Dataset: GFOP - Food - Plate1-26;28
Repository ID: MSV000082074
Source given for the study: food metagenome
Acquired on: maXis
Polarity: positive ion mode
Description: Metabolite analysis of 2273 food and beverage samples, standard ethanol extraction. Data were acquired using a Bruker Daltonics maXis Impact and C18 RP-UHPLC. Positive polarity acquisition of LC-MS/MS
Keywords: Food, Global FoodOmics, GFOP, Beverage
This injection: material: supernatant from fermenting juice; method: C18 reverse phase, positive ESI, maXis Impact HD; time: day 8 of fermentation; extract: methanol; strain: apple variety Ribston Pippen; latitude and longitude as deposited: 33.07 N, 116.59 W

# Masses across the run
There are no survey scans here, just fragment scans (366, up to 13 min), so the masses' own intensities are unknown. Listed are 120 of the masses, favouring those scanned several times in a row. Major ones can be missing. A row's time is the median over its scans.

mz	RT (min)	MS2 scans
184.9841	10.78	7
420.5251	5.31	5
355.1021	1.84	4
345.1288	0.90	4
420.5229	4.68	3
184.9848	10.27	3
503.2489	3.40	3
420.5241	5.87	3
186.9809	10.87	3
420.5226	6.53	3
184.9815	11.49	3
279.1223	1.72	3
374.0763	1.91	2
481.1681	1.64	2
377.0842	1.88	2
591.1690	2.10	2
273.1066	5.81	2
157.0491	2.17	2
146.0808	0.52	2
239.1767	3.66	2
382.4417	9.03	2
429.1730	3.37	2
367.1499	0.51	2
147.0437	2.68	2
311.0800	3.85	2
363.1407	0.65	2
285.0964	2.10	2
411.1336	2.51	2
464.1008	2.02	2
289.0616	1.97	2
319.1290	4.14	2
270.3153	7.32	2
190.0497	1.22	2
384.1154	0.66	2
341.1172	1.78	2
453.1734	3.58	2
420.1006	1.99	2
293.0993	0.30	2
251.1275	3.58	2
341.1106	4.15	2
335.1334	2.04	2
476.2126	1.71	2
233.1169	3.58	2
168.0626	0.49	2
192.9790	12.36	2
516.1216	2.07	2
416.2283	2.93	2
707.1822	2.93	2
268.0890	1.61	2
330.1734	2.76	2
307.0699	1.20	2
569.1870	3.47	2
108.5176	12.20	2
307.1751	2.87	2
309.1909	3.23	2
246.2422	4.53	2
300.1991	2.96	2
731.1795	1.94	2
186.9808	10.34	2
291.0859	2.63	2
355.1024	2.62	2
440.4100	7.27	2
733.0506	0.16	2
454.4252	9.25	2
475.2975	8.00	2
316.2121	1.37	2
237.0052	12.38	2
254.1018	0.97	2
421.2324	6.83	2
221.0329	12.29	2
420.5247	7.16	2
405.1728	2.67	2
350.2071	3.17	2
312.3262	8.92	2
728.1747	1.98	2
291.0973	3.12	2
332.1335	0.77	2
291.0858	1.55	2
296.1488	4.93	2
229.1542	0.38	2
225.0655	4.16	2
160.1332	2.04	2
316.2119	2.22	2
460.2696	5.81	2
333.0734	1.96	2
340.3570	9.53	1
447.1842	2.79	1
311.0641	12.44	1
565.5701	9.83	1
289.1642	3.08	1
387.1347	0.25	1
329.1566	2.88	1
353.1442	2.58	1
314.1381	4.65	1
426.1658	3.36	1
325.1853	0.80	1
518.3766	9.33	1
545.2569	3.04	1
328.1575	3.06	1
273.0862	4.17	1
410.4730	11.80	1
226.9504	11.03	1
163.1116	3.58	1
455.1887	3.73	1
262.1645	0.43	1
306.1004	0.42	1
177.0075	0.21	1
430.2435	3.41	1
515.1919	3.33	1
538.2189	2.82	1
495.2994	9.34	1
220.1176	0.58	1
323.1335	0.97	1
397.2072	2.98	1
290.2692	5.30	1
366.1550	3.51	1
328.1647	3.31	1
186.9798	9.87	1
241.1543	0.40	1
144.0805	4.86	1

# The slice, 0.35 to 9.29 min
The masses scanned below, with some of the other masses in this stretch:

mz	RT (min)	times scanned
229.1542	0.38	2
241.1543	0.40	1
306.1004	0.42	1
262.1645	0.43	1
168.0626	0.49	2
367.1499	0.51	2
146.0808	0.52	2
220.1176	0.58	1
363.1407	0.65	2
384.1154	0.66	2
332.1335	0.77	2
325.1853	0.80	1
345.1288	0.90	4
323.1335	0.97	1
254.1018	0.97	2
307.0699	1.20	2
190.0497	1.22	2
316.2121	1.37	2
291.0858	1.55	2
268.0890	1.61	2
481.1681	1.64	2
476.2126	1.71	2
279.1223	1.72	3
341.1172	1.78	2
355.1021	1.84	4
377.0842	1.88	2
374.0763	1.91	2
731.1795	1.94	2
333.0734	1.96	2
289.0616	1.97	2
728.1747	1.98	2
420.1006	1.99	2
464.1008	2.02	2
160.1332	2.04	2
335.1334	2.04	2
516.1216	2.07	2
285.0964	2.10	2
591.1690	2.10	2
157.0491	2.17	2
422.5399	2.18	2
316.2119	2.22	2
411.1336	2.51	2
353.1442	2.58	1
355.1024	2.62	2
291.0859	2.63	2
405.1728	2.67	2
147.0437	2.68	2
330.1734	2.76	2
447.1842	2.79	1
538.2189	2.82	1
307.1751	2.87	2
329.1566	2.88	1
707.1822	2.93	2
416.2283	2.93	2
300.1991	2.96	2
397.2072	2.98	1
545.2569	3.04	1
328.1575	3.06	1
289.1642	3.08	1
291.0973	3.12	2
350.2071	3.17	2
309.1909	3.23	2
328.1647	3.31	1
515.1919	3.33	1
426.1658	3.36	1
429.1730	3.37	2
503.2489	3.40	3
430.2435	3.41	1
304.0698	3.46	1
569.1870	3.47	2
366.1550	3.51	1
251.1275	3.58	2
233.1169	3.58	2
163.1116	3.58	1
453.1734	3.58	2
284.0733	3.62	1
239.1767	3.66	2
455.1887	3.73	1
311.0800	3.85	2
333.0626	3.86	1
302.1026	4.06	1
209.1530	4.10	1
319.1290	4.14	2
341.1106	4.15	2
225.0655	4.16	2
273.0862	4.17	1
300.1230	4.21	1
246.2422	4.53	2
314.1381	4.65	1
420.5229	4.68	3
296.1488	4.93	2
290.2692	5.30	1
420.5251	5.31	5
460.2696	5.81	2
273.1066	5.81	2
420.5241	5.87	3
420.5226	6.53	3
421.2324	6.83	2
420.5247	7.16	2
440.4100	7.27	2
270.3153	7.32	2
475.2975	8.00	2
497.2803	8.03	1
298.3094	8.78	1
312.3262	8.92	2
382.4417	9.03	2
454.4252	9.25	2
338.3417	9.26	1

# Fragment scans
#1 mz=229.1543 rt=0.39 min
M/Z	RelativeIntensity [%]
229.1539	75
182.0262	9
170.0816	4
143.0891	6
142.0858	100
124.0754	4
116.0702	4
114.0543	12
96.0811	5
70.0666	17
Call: Fragment formulas: 142.0858 C7H12NO2+, 116.0702 C5H10NO2+, 114.0543 C5H8NO2+, 96.0811 C6H10N+. [M]+ of C11H21N2O3; best candidate, uncertain: Tmap, CC(C(=O)N1CCCC1C(=O)[O-])[N+](C)(C)C.
Chance of each structure for C11H20N2O3 [M]+:
- Tmap, CC(C(=O)N1CCCC1C(=O)[O-])[N+](C)(C)C, p=0.66
- not listed, p=0.34

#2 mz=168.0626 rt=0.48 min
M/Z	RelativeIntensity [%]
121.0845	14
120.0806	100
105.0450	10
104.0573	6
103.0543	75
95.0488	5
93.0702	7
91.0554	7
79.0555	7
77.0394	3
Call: Ion formula C6H11NNaO3+; adduct and structure open. This ion alone may not settle the call. Some main peaks are unassigned, so the spectrum may be mixed.

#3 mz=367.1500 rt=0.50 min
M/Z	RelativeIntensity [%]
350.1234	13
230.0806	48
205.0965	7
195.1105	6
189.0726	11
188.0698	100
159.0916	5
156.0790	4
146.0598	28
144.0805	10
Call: Peaks explained: 350.1234 C17H20NO7+, 230.0806 C13H12NO3+, 188.0698 C11H10NO2+, 146.0598 C9H8NO+. Ion C17H23N2O7+, likely [M+H]+ of C17H22N2O7; structure open.
Chance of each structure for C17H22N2O7 [M+H]+:
- Tryptophan 2-C-mannoside, NC(Cc1c(C2OC(CO)C(O)C(O)C2O)[nH]c2ccccc12)C(=O)O, p=0.29
- 1-beta-D-Glucopyranosyl-L-tryptophan, NC(Cc1cn(C2OC(CO)C(O)C(O)C2O)c2ccccc12)C(=O)O, p=0.09
- NC(Cc1c[nH]c2ccccc12)C(=O)OC1C(O)OC(CO)C(O)C1O, p=0.04
- not listed, p=0.58

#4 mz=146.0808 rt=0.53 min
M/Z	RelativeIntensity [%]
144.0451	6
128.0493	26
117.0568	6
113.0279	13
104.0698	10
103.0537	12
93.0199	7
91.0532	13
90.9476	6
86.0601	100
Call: Fragments: 104.0698 C4H10NO2+, 86.0601 C4H8NO+. [M+H]+ of C6H11NO3; best candidate, uncertain: 4-acetamidobutanoate, CC(=O)NCCCC(=O)O. Likely class: Carboxylic acids and derivatives.
Chance of each structure for C6H11NO3 [M+H]+:
- 4-acetamidobutanoate, CC(=O)NCCCC(=O)O, p=0.57
- not listed, p=0.43

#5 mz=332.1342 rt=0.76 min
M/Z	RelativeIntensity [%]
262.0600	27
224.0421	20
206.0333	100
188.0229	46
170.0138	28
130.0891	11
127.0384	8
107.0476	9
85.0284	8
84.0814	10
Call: Best ion formula, uncertain: C14H22NO8+. The call may need more than this one scan. Some main peaks are unassigned, so the spectrum may be mixed.

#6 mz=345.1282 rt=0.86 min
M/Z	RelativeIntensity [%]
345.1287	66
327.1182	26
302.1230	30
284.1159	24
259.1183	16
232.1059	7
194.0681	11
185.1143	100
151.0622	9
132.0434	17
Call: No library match. No confident formula. Neutral losses: H2O to 327.1182, HNCO to 302.1230.

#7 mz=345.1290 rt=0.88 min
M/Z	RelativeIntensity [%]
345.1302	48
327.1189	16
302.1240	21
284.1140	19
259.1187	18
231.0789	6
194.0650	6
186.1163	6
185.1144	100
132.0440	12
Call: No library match. No confident formula. Neutral losses: H2O to 327.1189, HNCO to 302.1240.

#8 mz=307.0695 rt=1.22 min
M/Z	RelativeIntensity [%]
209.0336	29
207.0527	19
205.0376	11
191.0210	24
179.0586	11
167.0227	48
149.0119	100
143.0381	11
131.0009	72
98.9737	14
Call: Likely calcium adduct ion: CaC10H19O8+.

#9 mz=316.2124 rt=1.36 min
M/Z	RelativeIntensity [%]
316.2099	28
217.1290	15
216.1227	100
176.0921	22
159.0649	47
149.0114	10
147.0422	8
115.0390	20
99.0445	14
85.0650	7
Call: Assigned product ions: 216.1227 C10H18NO4+, 176.0921 C7H14NO4+, 159.0649 C7H11O4+, 115.0390 C5H7O3+, 99.0445 C5H7O2+, 85.0650 C5H9O+. [M+H]+ of C16H29NO5; best candidate, uncertain: COC(=O)CCC(=O)OCCN1C(C)(C)CC(O)CC1(C)C.
Chance of each structure for C16H29NO5 [M+H]+:
- COC(=O)CCC(=O)OCCN1C(C)(C)CC(O)CC1(C)C, p=0.63
- C=C(CC(=O)OC)OOCCN1C(C)(C)CC(O)CC1(C)C, p=0.06
- COC(=O)CCC(=O)OCCN1C(C)(C)CCC(O)C1(C)C, p=0.03
- not listed, p=0.28

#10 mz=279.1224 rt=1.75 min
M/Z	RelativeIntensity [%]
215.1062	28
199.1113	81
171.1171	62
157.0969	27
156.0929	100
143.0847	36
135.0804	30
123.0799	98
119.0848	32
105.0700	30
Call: Fragments: 199.1113 C14H15O+, 123.0799 C8H11O+. Ion C15H19O5+, likely [M+H]+ of C15H18O5; structure open.

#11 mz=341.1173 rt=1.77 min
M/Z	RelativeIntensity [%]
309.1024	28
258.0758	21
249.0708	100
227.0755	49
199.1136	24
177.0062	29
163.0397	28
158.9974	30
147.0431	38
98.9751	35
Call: Likely calcium adduct ion: CaC17H21N2O3+.

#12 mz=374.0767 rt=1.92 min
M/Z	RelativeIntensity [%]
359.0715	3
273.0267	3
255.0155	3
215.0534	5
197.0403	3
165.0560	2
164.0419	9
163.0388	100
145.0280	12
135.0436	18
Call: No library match. No confident formula.

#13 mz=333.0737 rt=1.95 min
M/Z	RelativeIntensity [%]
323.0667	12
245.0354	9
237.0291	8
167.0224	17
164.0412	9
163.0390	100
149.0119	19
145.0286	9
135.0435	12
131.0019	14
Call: Likely calcium adduct ion: CaC8H22N2O7Cl+.

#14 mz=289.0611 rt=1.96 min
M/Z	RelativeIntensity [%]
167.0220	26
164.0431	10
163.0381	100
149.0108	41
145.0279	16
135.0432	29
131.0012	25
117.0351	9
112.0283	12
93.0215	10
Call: Likely calcium adduct ion: CaC10H17O7+.

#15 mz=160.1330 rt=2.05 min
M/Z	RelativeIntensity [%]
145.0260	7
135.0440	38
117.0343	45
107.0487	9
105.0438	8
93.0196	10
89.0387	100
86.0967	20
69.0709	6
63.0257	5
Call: Best ion formula, uncertain: C8H18NO2+. Some main peaks are unassigned, so the spectrum may be mixed.

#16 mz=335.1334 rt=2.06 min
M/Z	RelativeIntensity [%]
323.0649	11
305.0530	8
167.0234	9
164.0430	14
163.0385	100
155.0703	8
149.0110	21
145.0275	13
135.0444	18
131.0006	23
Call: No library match. No confident formula. Small ions: 155.0703 C8H11O3+.

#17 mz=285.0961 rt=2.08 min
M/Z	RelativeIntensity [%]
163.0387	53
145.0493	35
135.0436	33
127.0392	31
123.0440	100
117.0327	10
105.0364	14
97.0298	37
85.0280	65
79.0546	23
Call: Peaks explained: 163.0387 C9H7O3+, 145.0493 C6H9O4+, 123.0440 C7H7O2+, 85.0280 C4H5O2+. [M+H]+ of C13H16O7; probably Benzoyl-beta-D-glucoside, O=C(OC1OC(CO)C(O)C(O)C1O)c1ccccc1 or a near isomer. Likely class: Organooxygen compounds.

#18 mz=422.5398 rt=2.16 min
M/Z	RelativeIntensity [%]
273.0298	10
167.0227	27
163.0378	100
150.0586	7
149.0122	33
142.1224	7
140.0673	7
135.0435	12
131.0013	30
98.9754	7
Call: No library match. No confident formula. Small ions: 142.1224 C8H16NO+.

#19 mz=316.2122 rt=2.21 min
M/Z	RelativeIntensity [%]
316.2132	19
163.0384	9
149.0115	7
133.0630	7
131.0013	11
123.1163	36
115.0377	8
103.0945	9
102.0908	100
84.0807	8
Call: Fragment formulas: 163.0384 C9H7O3+, 123.1163 C9H15+, 102.0908 C5H12NO+, 84.0807 C5H10N+. Ion C16H30NO5+, likely [M+H]+ of C16H29NO5; structure open.
Chance of each structure for C16H29NO5 [M+H]+:
- COC(=O)CCC(=O)OCCN1C(C)(C)CC(O)CC1(C)C, p=0.11
- CC1(C)CC(OC(=O)CCCC(=O)O)CC(C)(C)N1CCO (in silico), p=0.03
- COC(=O)CCC(=O)OC1CC(C)(C)N(CCO)C(C)(C)C1 (in silico), p=0.03
- not listed, p=0.83

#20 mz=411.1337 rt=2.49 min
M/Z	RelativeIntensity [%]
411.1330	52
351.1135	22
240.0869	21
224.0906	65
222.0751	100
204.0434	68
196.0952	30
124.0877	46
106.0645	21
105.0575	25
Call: Ion C17H23N4O6S+, likely [M+H]+ of C17H22N4O6S; structure open.
Chance of each structure for C17H22N4O6S [M+H]+:
- Cc1cc(C)nc(NS(=O)(=O)c2ccc(NCC(=O)C(O)C(O)CO)cc2)n1 (in silico), p=0.11
- not listed, p=0.89

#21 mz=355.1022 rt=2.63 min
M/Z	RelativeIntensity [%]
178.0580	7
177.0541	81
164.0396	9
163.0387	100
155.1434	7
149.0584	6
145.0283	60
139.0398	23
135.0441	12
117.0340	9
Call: Assigned ions: 177.0541 C10H9O3+, 163.0387 C9H7O3+, 145.0283 C9H5O2+. [M+H]+ of C16H18O9; probably Chlorogenic Acid, O=C(C=Cc1ccc(O)c(O)c1)OC1CC(O)(C(=O)O)CC(O)C1O or a near isomer.
Chance of each structure for C16H18O9 [M+H]+:
- Chlorogenic Acid, O=C(C=Cc1ccc(O)c(O)c1)OC1CC(O)(C(=O)O)CC(O)C1O, p=0.38
- Cryptochlorogenic acid, O=C(C=Cc1ccc(O)c(O)c1)OC1C(O)CC(O)(C(=O)O)CC1O, p=0.03
- 1-Caffeoylquinic acid, O=C(C=Cc1ccc(O)c(O)c1)OC1(C(=O)O)CC(O)C(O)C(O)C1, p=0.03
- not listed, p=0.56

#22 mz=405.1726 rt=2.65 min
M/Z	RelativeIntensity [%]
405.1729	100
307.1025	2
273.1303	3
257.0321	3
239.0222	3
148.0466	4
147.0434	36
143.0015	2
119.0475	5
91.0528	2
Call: Fragment formulas: 273.1303 C11H22NaO6+, 147.0434 C9H7O2+. Best ion formula, uncertain: C16H30NaO10+.

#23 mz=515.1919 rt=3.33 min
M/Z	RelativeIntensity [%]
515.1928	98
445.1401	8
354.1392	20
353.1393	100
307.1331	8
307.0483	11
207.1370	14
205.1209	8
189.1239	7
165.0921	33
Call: Fragment formulas: 307.0483 C11H15O8S+, 207.1370 C13H19O2+. Best ion formula, uncertain: C22H36NaO10S+.

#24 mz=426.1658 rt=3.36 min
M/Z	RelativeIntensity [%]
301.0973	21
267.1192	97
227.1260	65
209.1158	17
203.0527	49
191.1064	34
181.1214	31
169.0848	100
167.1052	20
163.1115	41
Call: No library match. No confident formula. Small ions: 163.1115 C11H15O+.

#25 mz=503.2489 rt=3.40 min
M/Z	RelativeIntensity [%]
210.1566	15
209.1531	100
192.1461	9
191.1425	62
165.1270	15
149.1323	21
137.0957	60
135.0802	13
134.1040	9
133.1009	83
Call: Fragments: 209.1531 C13H21O2+, 133.1009 C10H13+. Tentatively CC1=C(C=CC(C)OC2OC(COC3OCC(O)C(O)C3O)C(O)C(O)C2O)C(C)(C)CC(=O)C1 or a related isomer (C24H38O11, [M+H]+). Likely class: Fatty Acyls.
Chance of each structure for C24H38O11 [M+H]+:
- CC1=C(C=CC(C)OC2OC(COC3OCC(O)C(O)C3O)C(O)C(O)C2O)C(C)(C)CC(=O)C1, p=0.25
- CC1=CC(=O)CC(C)(C)C1C=CC(C)OC1OC(COC2OC(CO)C(O)C2O)C(O)C(O)C1O, p=0.07
- CC1=C(C=CC(C)OC2OC(CO)C(O)C(O)C2OC2OCC(O)(CO)C2O)C(C)(C)CC(=O)C1, p=0.05
- 3-Oxo-alpha-ionol 9-[apiosyl-(1->6)-glucoside], CC1=CC(=O)CC(C)(C)C1C=CC(C)OC1OC(COC2OCC(O)(CO)C2O)C(O)C(O)C1O, p=0.03
- not listed, p=0.60

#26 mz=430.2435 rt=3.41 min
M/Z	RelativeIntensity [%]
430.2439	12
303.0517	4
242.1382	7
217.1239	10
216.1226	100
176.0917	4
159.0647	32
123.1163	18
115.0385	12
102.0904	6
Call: Peaks explained: 242.1382 C12H20NO4+, 216.1226 C10H18NO4+, 159.0647 C7H11O4+, 123.1163 C9H15+, 115.0385 C5H7O3+, 102.0904 C5H12NO+. Likely COC(=O)CCC(=O)OCCN1C(C)(C)CC(OC(=O)CCC(=O)OC)CC1(C)C (C21H35NO8, [M+H]+). Likely class: Carboxylic acids and derivatives.
Chance of each structure for C21H35NO8 [M+H]+:
- COC(=O)CCC(=O)OCCN1C(C)(C)CC(OC(=O)CCC(=O)OC)CC1(C)C, p=0.78
- not listed, p=0.22

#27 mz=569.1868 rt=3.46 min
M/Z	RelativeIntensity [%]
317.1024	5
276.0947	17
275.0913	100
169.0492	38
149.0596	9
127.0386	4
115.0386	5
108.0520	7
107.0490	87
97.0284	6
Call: Peaks explained: 275.0913 C15H15O5+, 169.0492 C8H9O4+, 149.0596 C9H9O2+, 115.0386 C5H7O3+, 107.0490 C7H7O+, 97.0284 C5H5O2+. Ion C26H33O14+, likely [M+H]+ of C26H32O14; structure open. Likely class: Flavonoids.

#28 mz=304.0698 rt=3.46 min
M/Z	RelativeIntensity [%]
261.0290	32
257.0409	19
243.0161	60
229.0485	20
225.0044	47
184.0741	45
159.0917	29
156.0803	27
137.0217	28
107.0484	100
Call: Likely calcium adduct ion: CaC10H18NO7+.

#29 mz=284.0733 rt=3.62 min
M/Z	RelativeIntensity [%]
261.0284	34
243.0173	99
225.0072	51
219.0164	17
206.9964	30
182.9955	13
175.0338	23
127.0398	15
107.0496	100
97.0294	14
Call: Likely metal adduct ion.

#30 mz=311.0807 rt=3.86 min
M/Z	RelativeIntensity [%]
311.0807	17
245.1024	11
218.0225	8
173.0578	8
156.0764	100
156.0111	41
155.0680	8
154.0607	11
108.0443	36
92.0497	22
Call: Assigned product ions: 245.1024 C12H13N4O2+, 156.0764 C6H10N3O2+, 156.0111 C6H6NO2S+, 154.0607 C6H8N3O2+, 108.0443 C6H6NO+, 92.0497 C6H6N+. Likely Sulfadimethoxine, COc1cc(NS(=O)(=O)c2ccc(N)cc2)nc(OC)n1 (C12H14N4O4S, [M+H]+). Likely class: Benzene and substituted derivatives.
Chance of each structure for C12H14N4O4S [M+H]+:
- Sulfadimethoxine, COc1cc(NS(=O)(=O)c2ccc(N)cc2)nc(OC)n1, p=0.79
- sulphamoprine, COc1cc(OC)nc(NS(=O)(=O)c2ccc(N)cc2)n1, p=0.09
- Sulfadoxine, COc1ncnc(NS(=O)(=O)c2ccc(N)cc2)c1OC, p=0.05
- not listed, p=0.07

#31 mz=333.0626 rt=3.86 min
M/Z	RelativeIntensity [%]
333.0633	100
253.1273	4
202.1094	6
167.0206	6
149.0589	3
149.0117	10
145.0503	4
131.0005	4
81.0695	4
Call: Elutes with scan 30, and the two masses fit one molecule, C12H14N4O4S, as [M+H]+ there and [M+Na]+ here. Likely Sulfadimethoxine, COc1cc(NS(=O)(=O)c2ccc(N)cc2)nc(OC)n1 (C12H14N4O4S, [M+Na]+). Likely class: Benzene and substituted derivatives. This ion alone may not settle the call.

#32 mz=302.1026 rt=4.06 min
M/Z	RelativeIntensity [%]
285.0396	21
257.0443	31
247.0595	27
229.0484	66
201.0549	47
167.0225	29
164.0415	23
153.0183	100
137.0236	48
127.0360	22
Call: Best ion formula, uncertain: C16H16NO5+. A better scan would help confirm this.

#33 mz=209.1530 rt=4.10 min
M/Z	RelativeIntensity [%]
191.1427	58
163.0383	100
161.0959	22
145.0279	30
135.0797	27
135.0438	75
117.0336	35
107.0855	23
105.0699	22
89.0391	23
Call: Fragment formulas: 191.1427 C13H19O+, 135.0797 C9H11O+, 107.0855 C8H11+. Ion C13H21O2+, likely [M+H]+ of C13H20O2; structure open.

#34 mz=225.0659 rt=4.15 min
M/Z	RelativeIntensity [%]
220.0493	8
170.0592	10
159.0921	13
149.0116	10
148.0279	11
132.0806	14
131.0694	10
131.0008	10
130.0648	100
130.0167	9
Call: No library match. Tentative formulas, best first: C13H9N2O2+, score 0.68. Small ions: 130.0648 C9H8N+.

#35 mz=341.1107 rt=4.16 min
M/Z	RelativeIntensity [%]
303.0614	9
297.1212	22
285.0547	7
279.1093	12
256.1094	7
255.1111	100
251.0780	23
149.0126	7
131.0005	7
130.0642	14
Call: Fragment formulas: 297.1212 C15H18N2NaO3+, 279.1093 C15H16N2NaO2+, 251.0780 C13H12N2NaO2+, 130.0642 C9H8N+. Ion C16H18N2NaO5+, likely [M+Na]+ of C16H18N2O5; structure open. Likely class: Carboxylic acids and derivatives.
Chance of each structure for C16H18N2O5 [M+Na]+:
- CCOC(=O)C(Cc1c[nH]c2ccccc12)NC(=O)CC(=O)O (in silico), p=0.22
- not listed, p=0.78

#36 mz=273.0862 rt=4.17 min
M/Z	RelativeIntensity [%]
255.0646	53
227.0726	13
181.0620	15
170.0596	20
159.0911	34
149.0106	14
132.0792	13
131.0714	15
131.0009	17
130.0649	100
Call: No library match. No confident formula. Small ions: 159.0911 C10H11N2+, 130.0649 C9H8N+.

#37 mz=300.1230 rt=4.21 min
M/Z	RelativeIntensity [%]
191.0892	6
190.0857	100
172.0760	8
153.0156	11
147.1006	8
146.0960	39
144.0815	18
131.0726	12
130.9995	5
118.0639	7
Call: Assigned ions: 190.0857 C11H12NO2+, 172.0760 C11H10NO+, 146.0960 C10H12N+. Ion C17H18NO4+, likely [M+H]+ of C17H17NO4; structure open.

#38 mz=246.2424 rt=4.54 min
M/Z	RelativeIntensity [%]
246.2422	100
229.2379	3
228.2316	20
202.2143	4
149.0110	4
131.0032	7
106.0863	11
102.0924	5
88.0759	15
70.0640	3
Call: Ion formula C14H32NO2+; adduct and structure open. A better scan would help confirm this.

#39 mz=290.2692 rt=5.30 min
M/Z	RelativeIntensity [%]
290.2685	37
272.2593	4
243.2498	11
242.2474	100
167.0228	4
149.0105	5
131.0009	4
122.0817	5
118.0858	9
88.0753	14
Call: Assigned ions: 272.2593 C16H34NO2+, 242.2474 C15H32NO+, 122.0817 C4H12NO3+, 118.0858 C5H12NO2+, 88.0753 C4H10NO+. Ion C16H36NO3+, likely [M+H]+ of C16H35NO3; structure open. Likely class: Organonitrogen compounds.
Chance of each structure for C16H35NO3 [M+H]+:
- N,N-bis(2-hydroxyethyl)dodecan-1-amine oxide, CCCCCCCCCCCC[N+]([O-])(CCO)CCO, p=0.46
- not listed, p=0.54

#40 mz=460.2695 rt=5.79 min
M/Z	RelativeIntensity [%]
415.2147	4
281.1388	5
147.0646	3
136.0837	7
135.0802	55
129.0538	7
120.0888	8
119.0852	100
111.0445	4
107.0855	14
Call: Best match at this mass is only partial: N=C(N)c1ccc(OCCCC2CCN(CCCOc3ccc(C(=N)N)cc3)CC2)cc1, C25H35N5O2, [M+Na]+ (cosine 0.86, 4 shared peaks). No confident formula. Small ions: 119.0852 C9H11+, 107.0855 C8H11+.

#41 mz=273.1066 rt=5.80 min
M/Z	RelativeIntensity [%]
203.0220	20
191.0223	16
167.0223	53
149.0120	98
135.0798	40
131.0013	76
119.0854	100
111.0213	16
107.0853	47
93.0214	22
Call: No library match. No confident formula. Small ions: 119.0854 C9H11+, 107.0853 C8H11+.

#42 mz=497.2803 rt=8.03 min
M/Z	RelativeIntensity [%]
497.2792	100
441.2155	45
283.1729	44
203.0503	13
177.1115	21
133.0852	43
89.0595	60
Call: Ion formula C28H43NaO4P+; adduct and structure open. This ion alone may not settle the call.

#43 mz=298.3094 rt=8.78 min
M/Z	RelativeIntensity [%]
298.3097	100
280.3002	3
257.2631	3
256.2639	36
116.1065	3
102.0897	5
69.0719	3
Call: Peaks explained: 280.3002 C19H38N+, 256.2639 C16H34NO+, 116.1065 C6H14NO+. Ion C19H40NO+, likely [M+H]+ of C19H39NO; structure open. Likely class: Fatty Acyls.
Chance of each structure for C19H39NO [M+H]+:
- Hexadecanoic acid propylamide, CCCCCCCCCCCCCCCC(=O)NCCC, p=0.15
- Palmitoylisopropylamide, CCCCCCCCCCCCCCCC(=O)NC(C)C, p=0.09
- not listed, p=0.76

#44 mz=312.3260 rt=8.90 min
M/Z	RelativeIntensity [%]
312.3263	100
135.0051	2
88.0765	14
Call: Ion formula C20H42NO+; adduct and structure open. A better scan would help confirm this.
Chance of each structure for C20H41NO [M+H]+:
- 4-hexadecylmorpholine, CCCCCCCCCCCCCCCCN1CCOCC1, p=0.11
- 2-methyl-N,N-di(octan-4-yl)propanamide, CCCCC(CCC)N(C(=O)C(C)C)C(CCC)CCCC, p=0.03
- not listed, p=0.86

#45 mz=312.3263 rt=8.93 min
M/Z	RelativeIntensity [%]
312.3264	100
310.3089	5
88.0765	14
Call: Ion formula C20H42NO+; adduct and structure open. A better scan would help confirm this.

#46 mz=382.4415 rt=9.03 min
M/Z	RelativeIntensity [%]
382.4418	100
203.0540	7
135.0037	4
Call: Best ion formula, uncertain: C26H56N+. A better scan would help confirm this.

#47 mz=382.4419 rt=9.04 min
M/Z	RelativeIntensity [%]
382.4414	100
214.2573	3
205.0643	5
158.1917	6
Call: Best ion formula, uncertain: C26H56N+. A better scan would help confirm this.

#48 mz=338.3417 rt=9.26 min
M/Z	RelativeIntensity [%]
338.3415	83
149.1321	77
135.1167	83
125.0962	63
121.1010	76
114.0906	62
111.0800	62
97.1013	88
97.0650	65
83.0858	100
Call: Fragment formulas: 149.1321 C11H17+, 135.1167 C10H15+, 97.1013 C7H13+, 83.0858 C6H11+. Ion C22H44NO+, likely [M+H]+ of C22H43NO; structure open. Likely class: Fatty Acyls.

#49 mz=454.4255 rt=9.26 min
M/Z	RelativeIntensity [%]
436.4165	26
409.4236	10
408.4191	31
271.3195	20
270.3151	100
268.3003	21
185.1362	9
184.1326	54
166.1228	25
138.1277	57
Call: Fragments: 270.3151 C18H40N+, 138.1277 C9H16N+. Tentatively 10-(octadecylamino)-10-oxodecanoic acid, CCCCCCCCCCCCCCCCCCNC(=O)CCCCCCCCC(=O)O or a related isomer (C28H55NO3, [M+H]+). Likely class: Fatty Acyls.

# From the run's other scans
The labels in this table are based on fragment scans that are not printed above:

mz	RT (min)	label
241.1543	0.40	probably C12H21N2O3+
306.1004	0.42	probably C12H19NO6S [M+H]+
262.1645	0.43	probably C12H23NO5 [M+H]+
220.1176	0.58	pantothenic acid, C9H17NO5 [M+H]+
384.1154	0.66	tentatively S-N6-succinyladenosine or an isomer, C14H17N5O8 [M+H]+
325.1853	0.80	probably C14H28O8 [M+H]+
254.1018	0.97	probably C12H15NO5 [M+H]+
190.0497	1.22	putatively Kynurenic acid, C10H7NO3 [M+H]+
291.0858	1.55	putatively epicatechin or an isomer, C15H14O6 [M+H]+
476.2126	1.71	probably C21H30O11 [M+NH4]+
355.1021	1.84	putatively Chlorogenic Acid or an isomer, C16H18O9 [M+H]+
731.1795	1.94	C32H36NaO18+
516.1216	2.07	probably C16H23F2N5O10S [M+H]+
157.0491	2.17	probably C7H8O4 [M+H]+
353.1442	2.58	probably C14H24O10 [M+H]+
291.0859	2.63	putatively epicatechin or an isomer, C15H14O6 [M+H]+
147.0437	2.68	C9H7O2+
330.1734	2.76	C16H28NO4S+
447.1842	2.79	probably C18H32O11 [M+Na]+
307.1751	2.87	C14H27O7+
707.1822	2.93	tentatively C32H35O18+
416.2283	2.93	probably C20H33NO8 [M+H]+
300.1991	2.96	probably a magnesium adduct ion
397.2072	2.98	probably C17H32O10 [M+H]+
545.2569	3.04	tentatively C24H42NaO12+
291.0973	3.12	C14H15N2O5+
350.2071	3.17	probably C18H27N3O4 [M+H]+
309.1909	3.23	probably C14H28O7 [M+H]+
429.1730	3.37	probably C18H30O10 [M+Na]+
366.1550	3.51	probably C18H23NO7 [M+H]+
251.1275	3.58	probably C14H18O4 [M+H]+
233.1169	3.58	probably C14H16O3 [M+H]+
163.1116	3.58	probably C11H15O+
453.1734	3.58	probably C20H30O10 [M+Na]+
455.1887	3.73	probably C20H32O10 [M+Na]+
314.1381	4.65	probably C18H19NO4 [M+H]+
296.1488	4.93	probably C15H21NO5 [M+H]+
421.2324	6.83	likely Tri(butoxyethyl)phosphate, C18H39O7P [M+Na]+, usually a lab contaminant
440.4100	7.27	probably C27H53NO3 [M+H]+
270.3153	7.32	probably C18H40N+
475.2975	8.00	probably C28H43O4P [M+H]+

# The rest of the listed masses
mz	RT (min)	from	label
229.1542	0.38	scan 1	tentatively Tmap, C11H21N2O3 [M]+
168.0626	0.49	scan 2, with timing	probably [M+Na]+ of the molecule that gives 146.0808 (tentatively 4-acetamidobutanoate)
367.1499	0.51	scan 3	probably C17H22N2O7 [M+H]+
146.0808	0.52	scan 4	tentatively 4-acetamidobutanoate, C6H11NO3 [M+H]+
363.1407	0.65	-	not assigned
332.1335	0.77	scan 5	tentatively C14H22NO8+ (the spectrum may be mixed)
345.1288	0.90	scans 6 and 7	not assigned
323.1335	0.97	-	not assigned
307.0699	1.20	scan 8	probably a calcium adduct ion
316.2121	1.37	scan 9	tentatively COC(=O)CCC(=O)OCCN1C(C)(C)CC(O)CC1(C)C, C16H29NO5 [M+H]+, usually a lab contaminant
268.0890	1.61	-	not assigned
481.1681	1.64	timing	probably [M+Na]+ of the molecule that gives 476.2126 (C21H30O11)
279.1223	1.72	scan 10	probably C15H18O5 [M+H]+
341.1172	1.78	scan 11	probably a calcium adduct ion
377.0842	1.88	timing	probably [M+Na]+ of the molecule that gives 355.1021 (putatively Chlorogenic Acid or an isomer)
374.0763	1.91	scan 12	not assigned
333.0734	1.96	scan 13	probably a calcium adduct ion
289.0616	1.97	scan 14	probably a calcium adduct ion
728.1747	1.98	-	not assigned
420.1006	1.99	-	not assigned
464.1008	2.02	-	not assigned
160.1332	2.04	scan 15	tentatively C8H18NO2+ (the spectrum may be mixed)
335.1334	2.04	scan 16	not assigned
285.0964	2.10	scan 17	likely Benzoyl-beta-D-glucoside or an isomer, C13H16O7 [M+H]+
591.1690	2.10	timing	probably [2M+Na]+ of the molecule that gives 285.0964 (likely Benzoyl-beta-D-glucoside or an isomer)
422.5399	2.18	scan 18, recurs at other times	not assigned (perhaps background, or a peak's tail)
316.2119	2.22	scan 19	probably C16H29NO5 [M+H]+
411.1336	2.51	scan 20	probably C17H22N4O6S [M+H]+
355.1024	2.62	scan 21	likely Chlorogenic Acid or an isomer, C16H18O9 [M+H]+
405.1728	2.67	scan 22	tentatively C16H30NaO10+
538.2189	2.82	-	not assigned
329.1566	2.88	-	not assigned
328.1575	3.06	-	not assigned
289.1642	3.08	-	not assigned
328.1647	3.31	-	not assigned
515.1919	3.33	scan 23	tentatively C22H36NaO10S+
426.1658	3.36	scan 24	not assigned
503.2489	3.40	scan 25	tentatively CC1=C(C=CC(C)OC2OC(COC3OCC(O)C(O)C3O)C(O)C(O)C2O)C(C)(C)CC(=O)C1 or an isomer, C24H38O11 [M+H]+
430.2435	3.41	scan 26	likely COC(=O)CCC(=O)OCCN1C(C)(C)CC(OC(=O)CCC(=O)OC)CC1(C)C, C21H35NO8 [M+H]+, usually a lab contaminant
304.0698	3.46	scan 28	probably a calcium adduct ion
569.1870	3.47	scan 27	probably C26H32O14 [M+H]+
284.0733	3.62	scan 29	probably a metal adduct ion
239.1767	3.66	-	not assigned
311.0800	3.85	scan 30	likely Sulfadimethoxine, C12H14N4O4S [M+H]+, often an added standard
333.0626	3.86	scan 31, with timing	probably [M+Na]+ of the molecule that gives 311.0800 (likely Sulfadimethoxine), often an added standard
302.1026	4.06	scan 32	tentatively C16H16NO5+
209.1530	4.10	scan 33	probably C13H20O2 [M+H]+
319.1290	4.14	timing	probably [M+H]+ of the molecule that gives 341.1106 (C16H18N2O5)
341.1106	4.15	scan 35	probably C16H18N2O5 [M+Na]+
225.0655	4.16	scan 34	not assigned
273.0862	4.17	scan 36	not assigned
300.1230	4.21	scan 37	probably C17H17NO4 [M+H]+
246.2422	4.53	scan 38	probably C14H32NO2+
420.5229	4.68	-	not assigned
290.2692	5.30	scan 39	probably C16H35NO3 [M+H]+
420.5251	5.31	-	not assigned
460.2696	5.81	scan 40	not assigned
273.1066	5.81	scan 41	not assigned
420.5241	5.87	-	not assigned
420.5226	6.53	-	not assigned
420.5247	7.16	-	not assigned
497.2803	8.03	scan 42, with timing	probably [M+Na]+ of the molecule that gives 475.2975 (C28H43O4P)
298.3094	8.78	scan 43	probably C19H39NO [M+H]+
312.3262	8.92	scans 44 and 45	probably C20H42NO+
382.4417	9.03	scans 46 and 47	tentatively C26H56N+
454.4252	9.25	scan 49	tentatively 10-(octadecylamino)-10-oxodecanoic acid or an isomer, C28H55NO3 [M+H]+, usually a lab contaminant
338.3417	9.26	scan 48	probably C22H43NO [M+H]+

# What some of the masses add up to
- At 0.52 min, 2 masses probably come from one molecule, tentatively 4-acetamidobutanoate (C6H11NO3): 146.0808 [M+H]+ and 168.0626 [M+Na]+.
- At 1.71 min, 2 masses probably come from one molecule, C21H30O11: 476.2126 [M+NH4]+ and 481.1681 [M+Na]+.
- At 1.84 min, 2 masses probably come from one molecule, putatively Chlorogenic Acid or an isomer (C16H18O9): 355.1021 [M+H]+ and 377.0842 [M+Na]+.
- At 2.10 min, 2 masses probably come from one molecule, likely Benzoyl-beta-D-glucoside or an isomer (C13H16O7): 285.0964 [M+H]+ and 591.1690 [2M+Na]+.
- At 3.85 min, 2 masses probably come from one molecule, likely Sulfadimethoxine (C12H14N4O4S), often an added standard: 311.0800 [M+H]+ and 333.0626 [M+Na]+.
- At 4.15 min, 2 masses probably come from one molecule, C16H18N2O5: 341.1106 [M+Na]+ and 319.1290 [M+H]+.
- At 8.00 min, 2 masses probably come from one molecule, C28H43O4P: 475.2975 [M+H]+ and 497.2803 [M+Na]+.